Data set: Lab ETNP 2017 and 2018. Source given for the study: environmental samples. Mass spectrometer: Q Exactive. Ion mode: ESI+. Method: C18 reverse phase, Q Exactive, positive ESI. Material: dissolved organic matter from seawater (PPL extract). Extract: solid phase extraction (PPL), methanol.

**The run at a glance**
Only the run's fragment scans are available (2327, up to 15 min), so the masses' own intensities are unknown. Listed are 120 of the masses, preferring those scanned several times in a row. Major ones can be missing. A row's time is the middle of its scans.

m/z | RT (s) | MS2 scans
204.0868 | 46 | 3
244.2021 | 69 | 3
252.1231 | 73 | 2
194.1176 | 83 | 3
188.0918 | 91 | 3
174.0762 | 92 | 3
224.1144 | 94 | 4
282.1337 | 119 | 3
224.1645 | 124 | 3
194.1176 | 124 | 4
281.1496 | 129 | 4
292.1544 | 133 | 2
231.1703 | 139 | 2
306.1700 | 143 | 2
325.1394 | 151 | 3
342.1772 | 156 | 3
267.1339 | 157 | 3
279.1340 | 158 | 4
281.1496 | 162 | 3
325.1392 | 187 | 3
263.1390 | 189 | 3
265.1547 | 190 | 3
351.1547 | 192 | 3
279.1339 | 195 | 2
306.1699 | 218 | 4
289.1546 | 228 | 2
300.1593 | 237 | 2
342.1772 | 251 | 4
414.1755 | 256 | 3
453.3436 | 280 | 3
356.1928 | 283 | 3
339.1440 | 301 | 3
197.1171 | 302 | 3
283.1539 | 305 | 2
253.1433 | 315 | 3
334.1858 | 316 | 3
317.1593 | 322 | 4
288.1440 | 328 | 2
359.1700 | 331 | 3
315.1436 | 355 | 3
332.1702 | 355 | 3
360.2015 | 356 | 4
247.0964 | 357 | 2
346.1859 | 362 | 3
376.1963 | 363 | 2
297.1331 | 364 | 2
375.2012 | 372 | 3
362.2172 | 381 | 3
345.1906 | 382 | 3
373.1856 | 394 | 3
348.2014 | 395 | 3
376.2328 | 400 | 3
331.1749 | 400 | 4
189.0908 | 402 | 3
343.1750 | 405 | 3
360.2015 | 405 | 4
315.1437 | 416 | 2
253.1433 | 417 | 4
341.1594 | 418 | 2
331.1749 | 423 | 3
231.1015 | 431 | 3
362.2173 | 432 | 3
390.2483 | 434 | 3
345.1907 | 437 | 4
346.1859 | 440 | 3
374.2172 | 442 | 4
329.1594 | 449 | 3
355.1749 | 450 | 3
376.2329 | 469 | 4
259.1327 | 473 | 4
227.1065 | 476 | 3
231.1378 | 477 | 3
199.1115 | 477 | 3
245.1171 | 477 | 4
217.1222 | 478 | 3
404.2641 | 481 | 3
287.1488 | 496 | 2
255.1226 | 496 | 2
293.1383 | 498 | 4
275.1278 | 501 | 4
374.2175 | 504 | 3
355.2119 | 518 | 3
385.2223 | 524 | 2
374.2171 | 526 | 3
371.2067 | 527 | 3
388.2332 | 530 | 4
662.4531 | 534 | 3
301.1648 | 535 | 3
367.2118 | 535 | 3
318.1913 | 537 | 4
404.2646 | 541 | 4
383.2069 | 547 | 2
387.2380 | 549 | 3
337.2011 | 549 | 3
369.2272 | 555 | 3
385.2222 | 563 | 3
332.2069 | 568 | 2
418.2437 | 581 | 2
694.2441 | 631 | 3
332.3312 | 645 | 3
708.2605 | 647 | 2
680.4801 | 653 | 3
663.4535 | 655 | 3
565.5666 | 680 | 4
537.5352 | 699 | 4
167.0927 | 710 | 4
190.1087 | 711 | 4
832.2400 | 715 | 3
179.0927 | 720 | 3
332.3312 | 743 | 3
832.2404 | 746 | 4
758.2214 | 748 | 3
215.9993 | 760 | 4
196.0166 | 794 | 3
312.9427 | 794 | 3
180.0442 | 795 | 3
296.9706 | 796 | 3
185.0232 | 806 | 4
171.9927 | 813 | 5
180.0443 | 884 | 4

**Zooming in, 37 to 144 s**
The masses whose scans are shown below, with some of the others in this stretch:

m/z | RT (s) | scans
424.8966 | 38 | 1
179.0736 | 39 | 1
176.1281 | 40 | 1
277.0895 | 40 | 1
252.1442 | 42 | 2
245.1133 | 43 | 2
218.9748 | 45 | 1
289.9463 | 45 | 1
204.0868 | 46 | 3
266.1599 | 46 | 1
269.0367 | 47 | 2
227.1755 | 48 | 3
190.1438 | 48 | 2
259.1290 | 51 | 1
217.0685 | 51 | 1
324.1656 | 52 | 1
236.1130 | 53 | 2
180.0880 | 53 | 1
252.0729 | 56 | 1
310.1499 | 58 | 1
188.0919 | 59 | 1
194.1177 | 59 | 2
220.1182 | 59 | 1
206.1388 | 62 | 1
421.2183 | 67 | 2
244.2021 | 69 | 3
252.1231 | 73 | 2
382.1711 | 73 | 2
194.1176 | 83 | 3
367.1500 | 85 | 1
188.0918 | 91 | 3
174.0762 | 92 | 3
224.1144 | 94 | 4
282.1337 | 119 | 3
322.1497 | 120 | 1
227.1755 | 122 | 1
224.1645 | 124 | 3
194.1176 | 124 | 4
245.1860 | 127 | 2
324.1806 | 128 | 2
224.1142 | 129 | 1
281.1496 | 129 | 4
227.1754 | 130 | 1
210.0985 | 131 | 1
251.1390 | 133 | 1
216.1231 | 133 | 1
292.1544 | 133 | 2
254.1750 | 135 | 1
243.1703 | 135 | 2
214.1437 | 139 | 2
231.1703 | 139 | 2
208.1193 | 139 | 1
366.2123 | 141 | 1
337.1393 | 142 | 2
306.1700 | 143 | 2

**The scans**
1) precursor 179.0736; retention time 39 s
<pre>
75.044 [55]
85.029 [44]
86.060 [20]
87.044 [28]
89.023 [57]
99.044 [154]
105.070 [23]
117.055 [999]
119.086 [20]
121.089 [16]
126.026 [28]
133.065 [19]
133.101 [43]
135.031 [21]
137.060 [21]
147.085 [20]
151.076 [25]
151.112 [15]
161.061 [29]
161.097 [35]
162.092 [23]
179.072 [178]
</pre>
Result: (4-carboxy-3-hydroxybutyl)-dimethylsulfanium, C[S+](C)CCC(O)CC(=O)O or a close isomer (C7H15O3S, [M]+). (p = 0.93).
Peaks: 75.044 = C3H7O2+ (loss of C4H8OS); 85.029 = C4H5O2+; 89.023 = C3H5O3+ (loss of C4H10S); 99.044 = C5H7O2+; 117.055 = C5H9O3+ (loss of C2H6S); 179.072 = C7H15O3S+ (precursor)

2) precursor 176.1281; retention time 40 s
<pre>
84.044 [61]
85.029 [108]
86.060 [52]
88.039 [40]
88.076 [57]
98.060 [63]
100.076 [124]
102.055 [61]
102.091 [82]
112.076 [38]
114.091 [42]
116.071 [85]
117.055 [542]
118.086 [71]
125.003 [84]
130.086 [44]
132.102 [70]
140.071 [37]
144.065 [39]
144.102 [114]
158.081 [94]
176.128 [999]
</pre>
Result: Composition C8H18NO3+; not identified further. (p = 0.97).
Peaks: 84.044 = C4H6NO+; 85.029 = C4H5O2+; 86.060 = C4H8NO+ (loss of C4H10O2); 88.039 = C3H6NO2+ (loss of C5H12O); 88.076 = C4H10NO+ (loss of C4H8O2); 98.060 = C5H8NO+; 100.076 = C5H10NO+ (loss of C3H8O2); 102.055 = C4H8NO2+ (loss of C4H10O); 102.091 = C5H12NO+ (loss of C3H6O2); 112.076 = C6H10NO+; 114.091 = C6H12NO+ (loss of C2H6O2); 116.071 = C5H10NO2+ (loss of C3H8O); 117.055 = C5H9O3+ (loss of C3H9N); 118.086 = C5H12NO2+ (loss of C3H6O); 130.086 = C6H12NO2+ (loss of C2H6O); 132.102 = C6H14NO2+ (loss of C2H4O); 144.102 = C7H14NO2+ (loss of CH4O); 176.128 = C8H18NO3+ (precursor)

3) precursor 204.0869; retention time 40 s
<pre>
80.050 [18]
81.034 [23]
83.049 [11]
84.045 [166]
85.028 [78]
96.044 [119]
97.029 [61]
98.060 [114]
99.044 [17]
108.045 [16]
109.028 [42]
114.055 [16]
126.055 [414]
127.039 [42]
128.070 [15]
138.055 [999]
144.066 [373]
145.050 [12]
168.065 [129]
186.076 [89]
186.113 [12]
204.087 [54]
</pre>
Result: [M+H-H2O]+ of N-acetylglucosamine (C8H15NO6); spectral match. CC(O)=NC1C(O)OC(CO)C(O)C1O Alternative with the same formula: N-Acetyl-D-Mannosamine (CC(=O)NC(C=O)C(O)C(O)C(O)CO).
Peaks: 81.034 = C5H5O+ (loss of C3H9NO4); 84.045 = C4H6NO+ (loss of C4H8O4); 96.044 = C5H6NO+ (loss of C3H8O4); 97.029 = C5H5O2+ (loss of C3H9NO3); 98.060 = C5H8NO+ (loss of C3H6O4); 99.044 = C5H7O2+ (loss of C3H7NO3); 109.028 = C6H5O2+; 126.055 = C6H8NO2+ (loss of C2H6O3); 127.039 = C6H7O3+ (loss of C2H7NO2); 138.055 = C7H8NO2+; 144.066 = C6H10NO3+ (loss of C2H4O2); 168.065 = C8H10NO3+ (loss of 2 H2O); 186.076 = C8H12NO4+ (loss of H2O); 204.087 = C8H14NO5+ (precursor)

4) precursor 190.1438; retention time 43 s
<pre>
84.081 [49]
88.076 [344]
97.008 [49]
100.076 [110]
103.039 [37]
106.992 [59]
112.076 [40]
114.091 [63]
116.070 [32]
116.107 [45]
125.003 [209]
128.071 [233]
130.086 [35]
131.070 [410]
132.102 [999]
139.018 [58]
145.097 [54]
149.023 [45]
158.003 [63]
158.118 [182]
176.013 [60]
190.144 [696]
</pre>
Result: Likely formula C9H19NO3 ([M+H]+, ion C9H20NO3+). (p = 0.91).
Peaks: 84.081 = C5H10N+ (loss of C4H10O3); 88.076 = C4H10NO+ (loss of C5H10O2); 100.076 = C5H10NO+ (loss of C4H10O2); 114.091 = C6H12NO+ (loss of C3H8O2); 116.107 = C6H14NO+ (loss of C3H6O2); 128.071 = C6H10NO2+; 131.070 = C6H11O3+ (loss of C3H9N); 132.102 = C6H14NO2+ (loss of C3H6O); 158.118 = C8H16NO2+ (loss of CH4O); 190.144 = C9H20NO3+ (precursor)
Chance of each structure for C9H19NO3 [M+H]+: 0.04 CC(=O)CC(C)NCCOCCO (in silico); 0.03 4-(dimethylamino)-6-methoxy-2-methyloxan-3-ol, COC1CC(N(C)C)C(O)C(C)O1; 0.03 CC(C)CC(NC(C)CO)C(=O)O; 0.90 other

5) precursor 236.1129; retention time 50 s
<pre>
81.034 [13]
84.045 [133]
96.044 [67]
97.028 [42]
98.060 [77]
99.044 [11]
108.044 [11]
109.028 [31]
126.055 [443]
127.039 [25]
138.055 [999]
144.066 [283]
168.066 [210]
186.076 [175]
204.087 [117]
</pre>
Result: [M+H]+ of Methyl 2-acetamido-2-deoxy-beta-D-glucopyranoside (C9H17NO6); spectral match. COC1OC(CO)C(O)C(O)C1NC(C)=O Stereochemistry is not determined.
Peaks: 84.045 = C4H6NO+ (loss of C5H12O5); 96.044 = C5H6NO+; 126.055 = C6H8NO2+; 138.055 = C7H8NO2+; 144.066 = C6H10NO3+ (loss of C3H8O3); 168.066 = C8H10NO3+; 186.076 = C8H12NO4+; 204.087 = C8H14NO5+ HexNAc oxonium

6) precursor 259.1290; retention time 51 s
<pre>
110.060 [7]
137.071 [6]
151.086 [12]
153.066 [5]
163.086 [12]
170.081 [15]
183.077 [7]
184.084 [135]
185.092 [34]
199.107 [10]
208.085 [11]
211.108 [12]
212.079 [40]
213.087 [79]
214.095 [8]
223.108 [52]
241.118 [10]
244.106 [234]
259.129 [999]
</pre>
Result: Likely formula C11H18N2O5 ([M+H]+, ion C11H19N2O5+). (p = 1.00).
Peaks: 151.086 = C8H11N2O+ (loss of C3H8O4); 163.086 = C9H11N2O+; 170.081 = C8H12NO3+ (loss of C3H7NO2); 184.084 = C8H12N2O3+•; 185.092 = C8H13N2O3+ (loss of C3H6O2); 199.107 = C9H15N2O3+ (loss of C2H4O2); 211.108 = C10H15N2O3+ (loss of CH4O2); 212.079 = C9H12N2O4+•; 213.087 = C9H13N2O4+ (loss of C2H6O); 223.108 = C11H15N2O3+ (loss of 2 H2O); 241.118 = C11H17N2O4+ (loss of H2O); 244.106 = C10H16N2O5+•; 259.129 = C11H19N2O5+ (precursor)
Chance of each structure for C11H18N2O5 [M+H]+: 0.29 aplysiapalythine C, CN=C1CC(O)(CO)CC(NCC(=O)O)=C1OC; 0.06 COC1=C(NC=C(O)CO)CC(O)(CO)CC1=N (in silico); 0.65 other

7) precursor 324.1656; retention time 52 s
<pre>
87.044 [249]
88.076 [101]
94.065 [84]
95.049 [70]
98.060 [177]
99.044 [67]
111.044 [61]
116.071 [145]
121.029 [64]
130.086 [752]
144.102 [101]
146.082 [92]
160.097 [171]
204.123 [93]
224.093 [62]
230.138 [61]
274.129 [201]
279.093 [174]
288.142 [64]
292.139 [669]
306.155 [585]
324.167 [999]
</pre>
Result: Composition C13H26NO8+; not identified further. (p = 1.00).
Peaks: 87.044 = C4H7O2+; 88.076 = C4H10NO+; 94.065 = C6H8N+; 95.049 = C6H7O+; 98.060 = C5H8NO+; 99.044 = C5H7O2+; 111.044 = C6H7O2+; 116.071 = C5H10NO2+; 121.029 = C7H5O2+; 130.086 = C6H12NO2+ (loss of C7H14O6); 144.102 = C7H14NO2+ (loss of C6H12O6); 146.082 = C6H12NO3+ (loss of C7H14O5); 160.097 = C7H14NO3+ (loss of C6H12O5); 204.123 = C9H18NO4+ (loss of C4H8O4); 230.138 = C11H20NO4+ (loss of C2H6O4); 274.129 = C12H20NO6+; 292.139 = C12H22NO7+ (loss of CH4O); 306.155 = C13H24NO7+ (loss of H2O); 324.167 = C13H26NO8+ (precursor)

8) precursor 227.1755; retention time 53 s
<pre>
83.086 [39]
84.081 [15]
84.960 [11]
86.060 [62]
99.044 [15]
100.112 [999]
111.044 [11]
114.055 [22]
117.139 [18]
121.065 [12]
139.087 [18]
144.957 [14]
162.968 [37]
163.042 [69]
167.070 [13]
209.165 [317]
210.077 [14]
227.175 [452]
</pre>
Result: Composition C12H23N2O2+; not identified further. (p = 1.00).
Peaks: 86.060 = C4H8NO+ (loss of C8H15NO); 100.112 = C6H14N+ (loss of C6H9NO2); 209.165 = C12H21N2O+ (loss of H2O); 227.175 = C12H23N2O2+ (precursor)

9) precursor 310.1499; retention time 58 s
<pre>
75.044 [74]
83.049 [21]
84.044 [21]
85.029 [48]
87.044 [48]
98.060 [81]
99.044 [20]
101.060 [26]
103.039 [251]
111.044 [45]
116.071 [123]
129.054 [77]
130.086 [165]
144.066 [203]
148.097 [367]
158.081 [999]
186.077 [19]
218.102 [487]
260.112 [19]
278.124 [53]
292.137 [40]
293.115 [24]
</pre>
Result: Composition C12H24NO8+; not identified further. (p = 0.97).
Peaks: 75.044 = C3H7O2+; 85.029 = C4H5O2+; 87.044 = C4H7O2+; 98.060 = C5H8NO+; 103.039 = C4H7O3+; 111.044 = C6H7O2+; 116.071 = C5H10NO2+ (loss of C7H14O6); 129.054 = C6H9O3+ (loss of C6H15NO5); 130.086 = C6H12NO2+ (loss of C6H12O6); 144.066 = C6H10NO3+ (loss of C6H14O5); 148.097 = C6H14NO3+ (loss of C6H10O5); 158.081 = C7H12NO3+ (loss of C5H12O5); 218.102 = C9H16NO5+ (loss of C3H8O3); 278.124 = C11H20NO7+ (loss of CH4O)

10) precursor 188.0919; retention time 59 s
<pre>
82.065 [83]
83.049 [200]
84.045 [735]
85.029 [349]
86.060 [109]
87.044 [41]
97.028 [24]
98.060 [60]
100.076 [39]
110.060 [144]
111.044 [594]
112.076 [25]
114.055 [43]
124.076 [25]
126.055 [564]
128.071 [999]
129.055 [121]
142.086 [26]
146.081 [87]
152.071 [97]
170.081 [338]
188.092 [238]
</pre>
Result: Composition C8H14NO4+; not identified further. (p = 1.00). Likely class: Organooxygen compounds. Possibly formed in the source.
Peaks: 82.065 = C5H8N+ (loss of C3H6O4); 83.049 = C5H7O+ (loss of C3H7NO3); 84.045 = C4H6NO+ (loss of C4H8O3); 85.029 = C4H5O2+ (loss of C4H9NO2); 86.060 = C4H8NO+ (loss of C4H6O3); 87.044 = C4H7O2+ (loss of C4H7NO2); 98.060 = C5H8NO+ (loss of C3H6O3); 110.060 = C6H8NO+ (loss of C2H6O3); 111.044 = C6H7O2+ (loss of C2H7NO2); 114.055 = C5H8NO2+ (loss of C3H6O2); 126.055 = C6H8NO2+ (loss of C2H6O2); 128.071 = C6H10NO2+ (loss of C2H4O2); 129.055 = C6H9O3+ (loss of C2H5NO); 146.081 = C6H12NO3+ (loss of C2H2O); 152.071 = C8H10NO2+ (loss of 2 H2O); 170.081 = C8H12NO3+ (loss of H2O); 188.092 = C8H14NO4+ (precursor)

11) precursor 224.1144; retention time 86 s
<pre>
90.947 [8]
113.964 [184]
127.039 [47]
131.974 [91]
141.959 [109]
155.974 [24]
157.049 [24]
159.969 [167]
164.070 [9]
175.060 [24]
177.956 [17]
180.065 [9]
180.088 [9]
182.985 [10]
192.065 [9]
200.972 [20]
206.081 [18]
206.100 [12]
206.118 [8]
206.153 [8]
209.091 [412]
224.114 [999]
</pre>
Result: Best ion formula, uncertain: C9H14N5O2+. This scan alone may not settle the call.

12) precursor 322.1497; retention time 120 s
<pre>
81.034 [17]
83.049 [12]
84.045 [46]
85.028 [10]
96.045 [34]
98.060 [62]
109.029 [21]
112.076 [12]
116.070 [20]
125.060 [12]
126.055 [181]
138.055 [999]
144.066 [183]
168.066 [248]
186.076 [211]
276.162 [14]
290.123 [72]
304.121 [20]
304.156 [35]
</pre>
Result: Likely formula C13H23NO8 ([M+H]+, ion C13H24NO8+). (p = 0.99).
Peaks: 84.045 = C4H6NO+; 98.060 = C5H8NO+; 126.055 = C6H8NO2+ (loss of C7H16O6); 138.055 = C7H8NO2+; 144.066 = C6H10NO3+ (loss of C7H14O5); 168.066 = C8H10NO3+; 186.076 = C8H12NO4+ (loss of C5H12O4); 290.123 = C12H20NO7+ (loss of CH4O)

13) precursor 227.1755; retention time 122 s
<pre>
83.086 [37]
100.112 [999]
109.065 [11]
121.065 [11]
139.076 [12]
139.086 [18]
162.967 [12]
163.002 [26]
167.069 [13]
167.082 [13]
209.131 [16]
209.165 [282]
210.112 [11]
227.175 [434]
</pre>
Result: Composition C12H23N2O2+; not identified further. (p = 1.00).
Peaks: 100.112 = C6H14N+ (loss of C6H9NO2); 209.165 = C12H21N2O+ (loss of H2O); 227.175 = C12H23N2O2+ (precursor)

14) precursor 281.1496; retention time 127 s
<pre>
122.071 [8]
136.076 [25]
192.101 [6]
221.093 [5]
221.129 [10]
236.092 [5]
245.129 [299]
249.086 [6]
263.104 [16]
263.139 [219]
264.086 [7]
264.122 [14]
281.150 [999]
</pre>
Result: Composition C14H21N2O4+; not identified further. (p = 0.99).
Peaks: 136.076 = C8H10NO+ (loss of C6H11NO3); 245.129 = C14H17N2O2+ (loss of 2 H2O); 263.139 = C14H19N2O3+ (loss of H2O); 264.122 = C14H18NO4+ (loss of NH3); 281.150 = C14H21N2O4+ (precursor)
Chance of each structure for C14H20N2O4 [M+H]+: 0.16 NCCCC(NC(Cc1ccccc1)C(=O)O)C(=O)O; 0.09 2,5-bis(propylamino)terephthalic acid, CCCNc1cc(C(=O)O)c(NCCC)cc1C(=O)O; 0.75 other

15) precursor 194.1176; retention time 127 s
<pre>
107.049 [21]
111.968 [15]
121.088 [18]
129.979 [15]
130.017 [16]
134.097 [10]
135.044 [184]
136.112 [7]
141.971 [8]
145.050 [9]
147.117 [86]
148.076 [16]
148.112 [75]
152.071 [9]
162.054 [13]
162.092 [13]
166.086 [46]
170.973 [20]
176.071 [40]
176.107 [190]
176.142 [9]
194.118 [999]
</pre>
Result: Composition C11H16NO2+; not identified further. (p = 1.00).
Peaks: 107.049 = C7H7O+ (loss of C4H9NO); 134.097 = C9H12N+ (loss of C2H4O2); 135.044 = C8H7O2+ (loss of C3H9N); 148.076 = C9H10NO+ (loss of C2H6O); 148.112 = C10H14N+ (loss of CH2O2); 152.071 = C8H10NO2+ (loss of C3H6); 162.092 = C10H12NO+ (loss of CH4O); 166.086 = C9H12NO2+ (loss of C2H4); 176.107 = C11H14NO+ (loss of H2O); 194.118 = C11H16NO2+ (precursor)

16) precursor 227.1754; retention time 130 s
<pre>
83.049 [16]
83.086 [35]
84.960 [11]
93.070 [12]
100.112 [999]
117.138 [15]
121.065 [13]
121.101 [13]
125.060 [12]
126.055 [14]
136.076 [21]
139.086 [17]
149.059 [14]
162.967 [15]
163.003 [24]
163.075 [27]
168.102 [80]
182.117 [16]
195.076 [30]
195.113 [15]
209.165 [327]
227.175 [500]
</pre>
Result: Composition C12H23N2O2+; not identified further. (p = 1.00).
Peaks: 100.112 = C6H14N+ (loss of C6H9NO2); 168.102 = C9H14NO2+ (loss of C3H9N); 209.165 = C12H21N2O+ (loss of H2O); 227.175 = C12H23N2O2+ (precursor)

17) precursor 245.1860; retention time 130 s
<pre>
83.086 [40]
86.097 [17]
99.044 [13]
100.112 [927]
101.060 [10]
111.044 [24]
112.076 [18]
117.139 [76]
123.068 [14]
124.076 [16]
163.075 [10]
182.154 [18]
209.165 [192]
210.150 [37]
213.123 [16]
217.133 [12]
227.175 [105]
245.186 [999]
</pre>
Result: Likely formula C12H24N2O3 ([M+H]+, ion C12H25N2O3+). (p = 0.99).
Peaks: 83.086 = C6H11+ (loss of C6H14N2O3); 100.112 = C6H14N+ (loss of C6H11NO3); 117.139 = C6H17N2+ (loss of C6H8O3); 209.165 = C12H21N2O+ (loss of 2 H2O); 227.175 = C12H23N2O2+ (loss of H2O); 245.186 = C12H25N2O3+ (precursor)
Chance of each structure for C12H24N2O3 [M+H]+: 0.22 6-(6-aminohexylamino)-6-oxohexanoic acid, NCCCCCCNC(=O)CCCCC(=O)O (in silico); 0.78 other

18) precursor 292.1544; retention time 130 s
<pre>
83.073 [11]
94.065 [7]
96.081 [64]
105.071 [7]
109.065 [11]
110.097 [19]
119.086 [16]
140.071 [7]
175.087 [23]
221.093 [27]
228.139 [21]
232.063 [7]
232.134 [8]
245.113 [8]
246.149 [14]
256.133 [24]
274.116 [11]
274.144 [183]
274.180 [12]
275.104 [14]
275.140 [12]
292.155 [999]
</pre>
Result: Likely formula C16H21NO4 ([M+H]+, ion C16H22NO4+). (p = 0.92).
Peaks: 96.081 = C6H10N+ (loss of C10H12O4); 109.065 = C7H9O+ (loss of C9H13NO3); 110.097 = C7H12N+ (loss of C9H10O4); 119.086 = C9H11+ (loss of C7H11NO4); 228.139 = C15H18NO+ (loss of CH2O2 + H2O); 232.134 = C14H18NO2+ (loss of C2H4O2); 246.149 = C15H20NO2+ (loss of CH2O2); 256.133 = C16H18NO2+ (loss of 2 H2O); 274.144 = C16H20NO3+ (loss of H2O); 292.155 = C16H22NO4+ (precursor)
Chance of each structure for C16H21NO4 [M+H]+: 0.18 O=C1CC2CC3C(=O)C4(O)N5CCCC13C4(C2)C(O)CC5; 0.12 O=C1C=C2C(O)(CCCN3CCC4=CCC(O)CC423)CO1; 0.70 other

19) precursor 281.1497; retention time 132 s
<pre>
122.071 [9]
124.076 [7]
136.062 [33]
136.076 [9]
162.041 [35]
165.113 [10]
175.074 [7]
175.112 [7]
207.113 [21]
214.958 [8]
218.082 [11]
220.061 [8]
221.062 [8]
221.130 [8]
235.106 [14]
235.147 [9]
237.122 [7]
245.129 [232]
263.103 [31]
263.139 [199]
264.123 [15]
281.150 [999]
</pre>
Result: Composition C14H21N2O4+; not identified further. (p = 0.99).
Peaks: 136.076 = C8H10NO+ (loss of C6H11NO3); 207.113 = C11H15N2O2+ (loss of C3H6O2); 218.082 = C12H12NO3+; 245.129 = C14H17N2O2+ (loss of 2 H2O); 263.139 = C14H19N2O3+ (loss of H2O); 264.123 = C14H18NO4+ (loss of NH3); 281.150 = C14H21N2O4+ (precursor)
Chance of each structure for C14H20N2O4 [M+H]+: 0.16 NCCCC(NC(Cc1ccccc1)C(=O)O)C(=O)O; 0.09 2,5-bis(propylamino)terephthalic acid, CCCNc1cc(C(=O)O)c(NCCC)cc1C(=O)O; 0.75 other

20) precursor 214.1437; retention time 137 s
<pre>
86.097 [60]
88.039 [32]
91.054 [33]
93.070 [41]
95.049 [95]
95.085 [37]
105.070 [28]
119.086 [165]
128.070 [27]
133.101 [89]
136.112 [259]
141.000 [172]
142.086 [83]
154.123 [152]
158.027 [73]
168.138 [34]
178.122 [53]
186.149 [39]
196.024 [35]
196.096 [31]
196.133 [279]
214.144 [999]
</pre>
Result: Composition C11H20NO3+; not identified further. (p = 1.00).
Peaks: 86.097 = C5H12N+ (loss of C6H8O3); 88.039 = C3H6NO2+ (loss of C8H14O); 91.054 = C7H7+; 93.070 = C7H9+ (loss of C4H11NO3); 95.049 = C6H7O+ (loss of C5H13NO2); 95.085 = C7H11+ (loss of C4H9NO3); 105.070 = C8H9+; 119.086 = C9H11+; 128.070 = C6H10NO2+ (loss of C5H10O); 133.101 = C10H13+; 136.112 = C9H14N+ (loss of C2H6O3); 142.086 = C7H12NO2+ (loss of C4H8O); 154.123 = C9H16NO+ (loss of C2H4O2); 168.138 = C10H18NO+ (loss of CH2O2); 178.122 = C11H16NO+ (loss of 2 H2O); 186.149 = C10H20NO2+ (loss of CO); 196.133 = C11H18NO2+ (loss of H2O); 214.144 = C11H20NO3+ (precursor)

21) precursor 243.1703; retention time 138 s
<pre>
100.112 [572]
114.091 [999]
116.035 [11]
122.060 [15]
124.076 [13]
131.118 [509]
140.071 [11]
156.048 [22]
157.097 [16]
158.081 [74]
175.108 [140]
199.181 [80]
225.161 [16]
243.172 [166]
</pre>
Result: Composition C12H23N2O3+; not identified further. (p = 0.95).
Peaks: 100.112 = C6H14N+ (loss of C6H9NO3); 114.091 = C6H12NO+ (loss of C6H11NO2); 131.118 = C6H15N2O+ (loss of C6H8O2); 158.081 = C7H12NO3+ (loss of C5H11N); 175.108 = C7H15N2O3+ (loss of C5H8); 199.181 = C11H23N2O+ (loss of CO2); 243.172 = C12H23N2O3+ (precursor)

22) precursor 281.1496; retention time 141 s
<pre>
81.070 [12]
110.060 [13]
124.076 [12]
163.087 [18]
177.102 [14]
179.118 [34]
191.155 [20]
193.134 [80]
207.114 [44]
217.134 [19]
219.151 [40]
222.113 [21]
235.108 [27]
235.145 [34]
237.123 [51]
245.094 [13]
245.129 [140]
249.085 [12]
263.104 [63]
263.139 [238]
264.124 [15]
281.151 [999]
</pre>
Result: Composition C14H21N2O4+; not identified further. (p = 0.97).
Peaks: 81.070 = C6H9+; 110.060 = C6H8NO+ (loss of C8H13NO3); 124.076 = C7H10NO+ (loss of C7H11NO3); 163.087 = C9H11N2O+ (loss of C5H10O3); 177.102 = C10H13N2O+ (loss of C4H8O3); 179.118 = C10H15N2O+ (loss of C4H6O3); 191.155 = C12H19N2+ (loss of C2H2O4); 193.134 = C11H17N2O+ (loss of C3H4O3); 217.134 = C13H17N2O+ (loss of CH2O2 + H2O); 222.113 = C12H16NO3+ (loss of C2H5NO); 235.108 = C12H15N2O3+ (loss of C2H6O); 235.145 = C13H19N2O2+ (loss of CH2O2); 237.123 = C12H17N2O3+ (loss of C2H4O); 245.129 = C14H17N2O2+ (loss of 2 H2O); 263.139 = C14H19N2O3+ (loss of H2O); 264.124 = C14H18NO4+ (loss of NH3); 281.151 = C14H21N2O4+ (precursor)

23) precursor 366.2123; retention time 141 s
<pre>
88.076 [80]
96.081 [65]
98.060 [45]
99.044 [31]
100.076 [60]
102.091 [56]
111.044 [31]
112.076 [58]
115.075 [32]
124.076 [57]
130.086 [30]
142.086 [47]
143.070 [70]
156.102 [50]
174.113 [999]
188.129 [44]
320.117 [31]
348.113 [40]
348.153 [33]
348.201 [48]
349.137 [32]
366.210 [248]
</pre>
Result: Composition C16H32NO8+; not identified further. (p = 0.97).
Peaks: 88.076 = C4H10NO+; 96.081 = C6H10N+; 98.060 = C5H8NO+; 100.076 = C5H10NO+; 102.091 = C5H12NO+; 112.076 = C6H10NO+; 124.076 = C7H10NO+; 142.086 = C7H12NO2+; 143.070 = C7H11O3+; 156.102 = C8H14NO2+; 174.113 = C8H16NO3+ (loss of C8H16O5); 188.129 = C9H18NO3+ (loss of C7H14O5); 348.201 = C16H30NO7+ (loss of H2O); 366.210 = C16H32NO8+ (precursor)

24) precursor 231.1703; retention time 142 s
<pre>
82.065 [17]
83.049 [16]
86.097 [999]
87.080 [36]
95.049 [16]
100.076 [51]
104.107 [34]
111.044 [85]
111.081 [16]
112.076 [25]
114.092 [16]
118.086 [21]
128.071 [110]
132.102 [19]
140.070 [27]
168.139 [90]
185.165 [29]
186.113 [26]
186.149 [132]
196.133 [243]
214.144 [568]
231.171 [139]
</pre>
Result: Likely formula C11H22N2O3 ([M+H]+, ion C11H23N2O3+). (p = 0.72).
Peaks: 86.097 = C5H12N+ (loss of C6H11NO3); 100.076 = C5H10NO+ (loss of C6H13NO2); 111.044 = C6H7O2+; 128.071 = C6H10NO2+ (loss of C5H13NO); 168.139 = C10H18NO+ (loss of CH5NO2); 186.149 = C10H20NO2+ (loss of CH3NO); 196.133 = C11H18NO2+ (loss of H2O + NH3); 214.144 = C11H20NO3+ (loss of NH3); 231.171 = C11H23N2O3+ (precursor)
Chance of each structure for C11H22N2O3 [M+H]+: 0.14 NC(=O)CCCCC(=O)NCCCCCO (in silico); 0.86 other

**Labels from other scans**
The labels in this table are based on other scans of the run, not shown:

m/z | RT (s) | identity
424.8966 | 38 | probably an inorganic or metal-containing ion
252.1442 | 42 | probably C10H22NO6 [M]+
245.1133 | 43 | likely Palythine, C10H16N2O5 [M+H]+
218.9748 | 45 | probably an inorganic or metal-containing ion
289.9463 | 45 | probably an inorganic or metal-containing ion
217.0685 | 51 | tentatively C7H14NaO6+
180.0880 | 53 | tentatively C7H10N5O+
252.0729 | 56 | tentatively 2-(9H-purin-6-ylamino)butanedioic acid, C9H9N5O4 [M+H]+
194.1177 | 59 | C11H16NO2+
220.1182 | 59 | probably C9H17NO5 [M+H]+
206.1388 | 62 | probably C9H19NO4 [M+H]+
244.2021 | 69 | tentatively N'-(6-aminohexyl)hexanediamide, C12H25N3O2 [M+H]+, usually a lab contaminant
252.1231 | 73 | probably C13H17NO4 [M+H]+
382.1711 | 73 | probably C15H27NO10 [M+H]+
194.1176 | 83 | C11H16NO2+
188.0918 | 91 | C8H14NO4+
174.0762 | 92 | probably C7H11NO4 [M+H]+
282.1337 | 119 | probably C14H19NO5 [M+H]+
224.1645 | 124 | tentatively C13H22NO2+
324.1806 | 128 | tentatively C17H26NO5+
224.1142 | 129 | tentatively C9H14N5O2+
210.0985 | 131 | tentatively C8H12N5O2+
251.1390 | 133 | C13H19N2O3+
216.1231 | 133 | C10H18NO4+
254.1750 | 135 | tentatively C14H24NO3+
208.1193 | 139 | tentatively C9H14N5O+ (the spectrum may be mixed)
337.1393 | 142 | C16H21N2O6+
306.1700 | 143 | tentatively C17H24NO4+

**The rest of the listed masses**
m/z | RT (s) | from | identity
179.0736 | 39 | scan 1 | (4-carboxy-3-hydroxybutyl)-dimethylsulfanium or an isomer, C7H15O3S [M]+
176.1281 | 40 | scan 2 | C8H18NO3+
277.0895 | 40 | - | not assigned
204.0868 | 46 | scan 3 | putatively N-acetylglucosamine or an isomer, C8H15NO6 [M+H-H2O]+
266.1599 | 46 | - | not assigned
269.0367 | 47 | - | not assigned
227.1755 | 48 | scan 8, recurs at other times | C12H23N2O2+ (perhaps background, or a peak's tail)
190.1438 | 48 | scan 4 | probably C9H19NO3 [M+H]+
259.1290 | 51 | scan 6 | probably C11H18N2O5 [M+H]+
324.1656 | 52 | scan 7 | C13H26NO8+
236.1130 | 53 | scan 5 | putatively Methyl 2-acetamido-2-deoxy-beta-D-glucopyranoside, C9H17NO6 [M+H]+
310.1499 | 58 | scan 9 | C12H24NO8+
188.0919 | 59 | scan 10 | C8H14NO4+
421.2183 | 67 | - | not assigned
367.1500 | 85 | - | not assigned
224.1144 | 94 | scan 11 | tentatively C9H14N5O2+
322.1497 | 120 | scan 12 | probably C13H23NO8 [M+H]+
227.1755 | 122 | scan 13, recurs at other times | C12H23N2O2+ (perhaps background, or a peak's tail)
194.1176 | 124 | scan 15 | C11H16NO2+
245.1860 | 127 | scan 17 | probably C12H24N2O3 [M+H]+
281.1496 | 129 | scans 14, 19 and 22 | C14H21N2O4+
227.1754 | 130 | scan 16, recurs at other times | C12H23N2O2+ (perhaps background, or a peak's tail)
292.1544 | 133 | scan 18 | probably C16H21NO4 [M+H]+
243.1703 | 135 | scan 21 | C12H23N2O3+
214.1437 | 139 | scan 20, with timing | probably [M+H-NH3]+ of the molecule that gives 231.1703 (C11H22N2O3)
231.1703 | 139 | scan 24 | probably C11H22N2O3 [M+H]+
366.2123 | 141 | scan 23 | C16H32NO8+

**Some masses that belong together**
- At 139 s, 2 masses probably come from one molecule, C11H22N2O3: 231.1703 [M+H]+ and 214.1437 [M+H-NH3]+.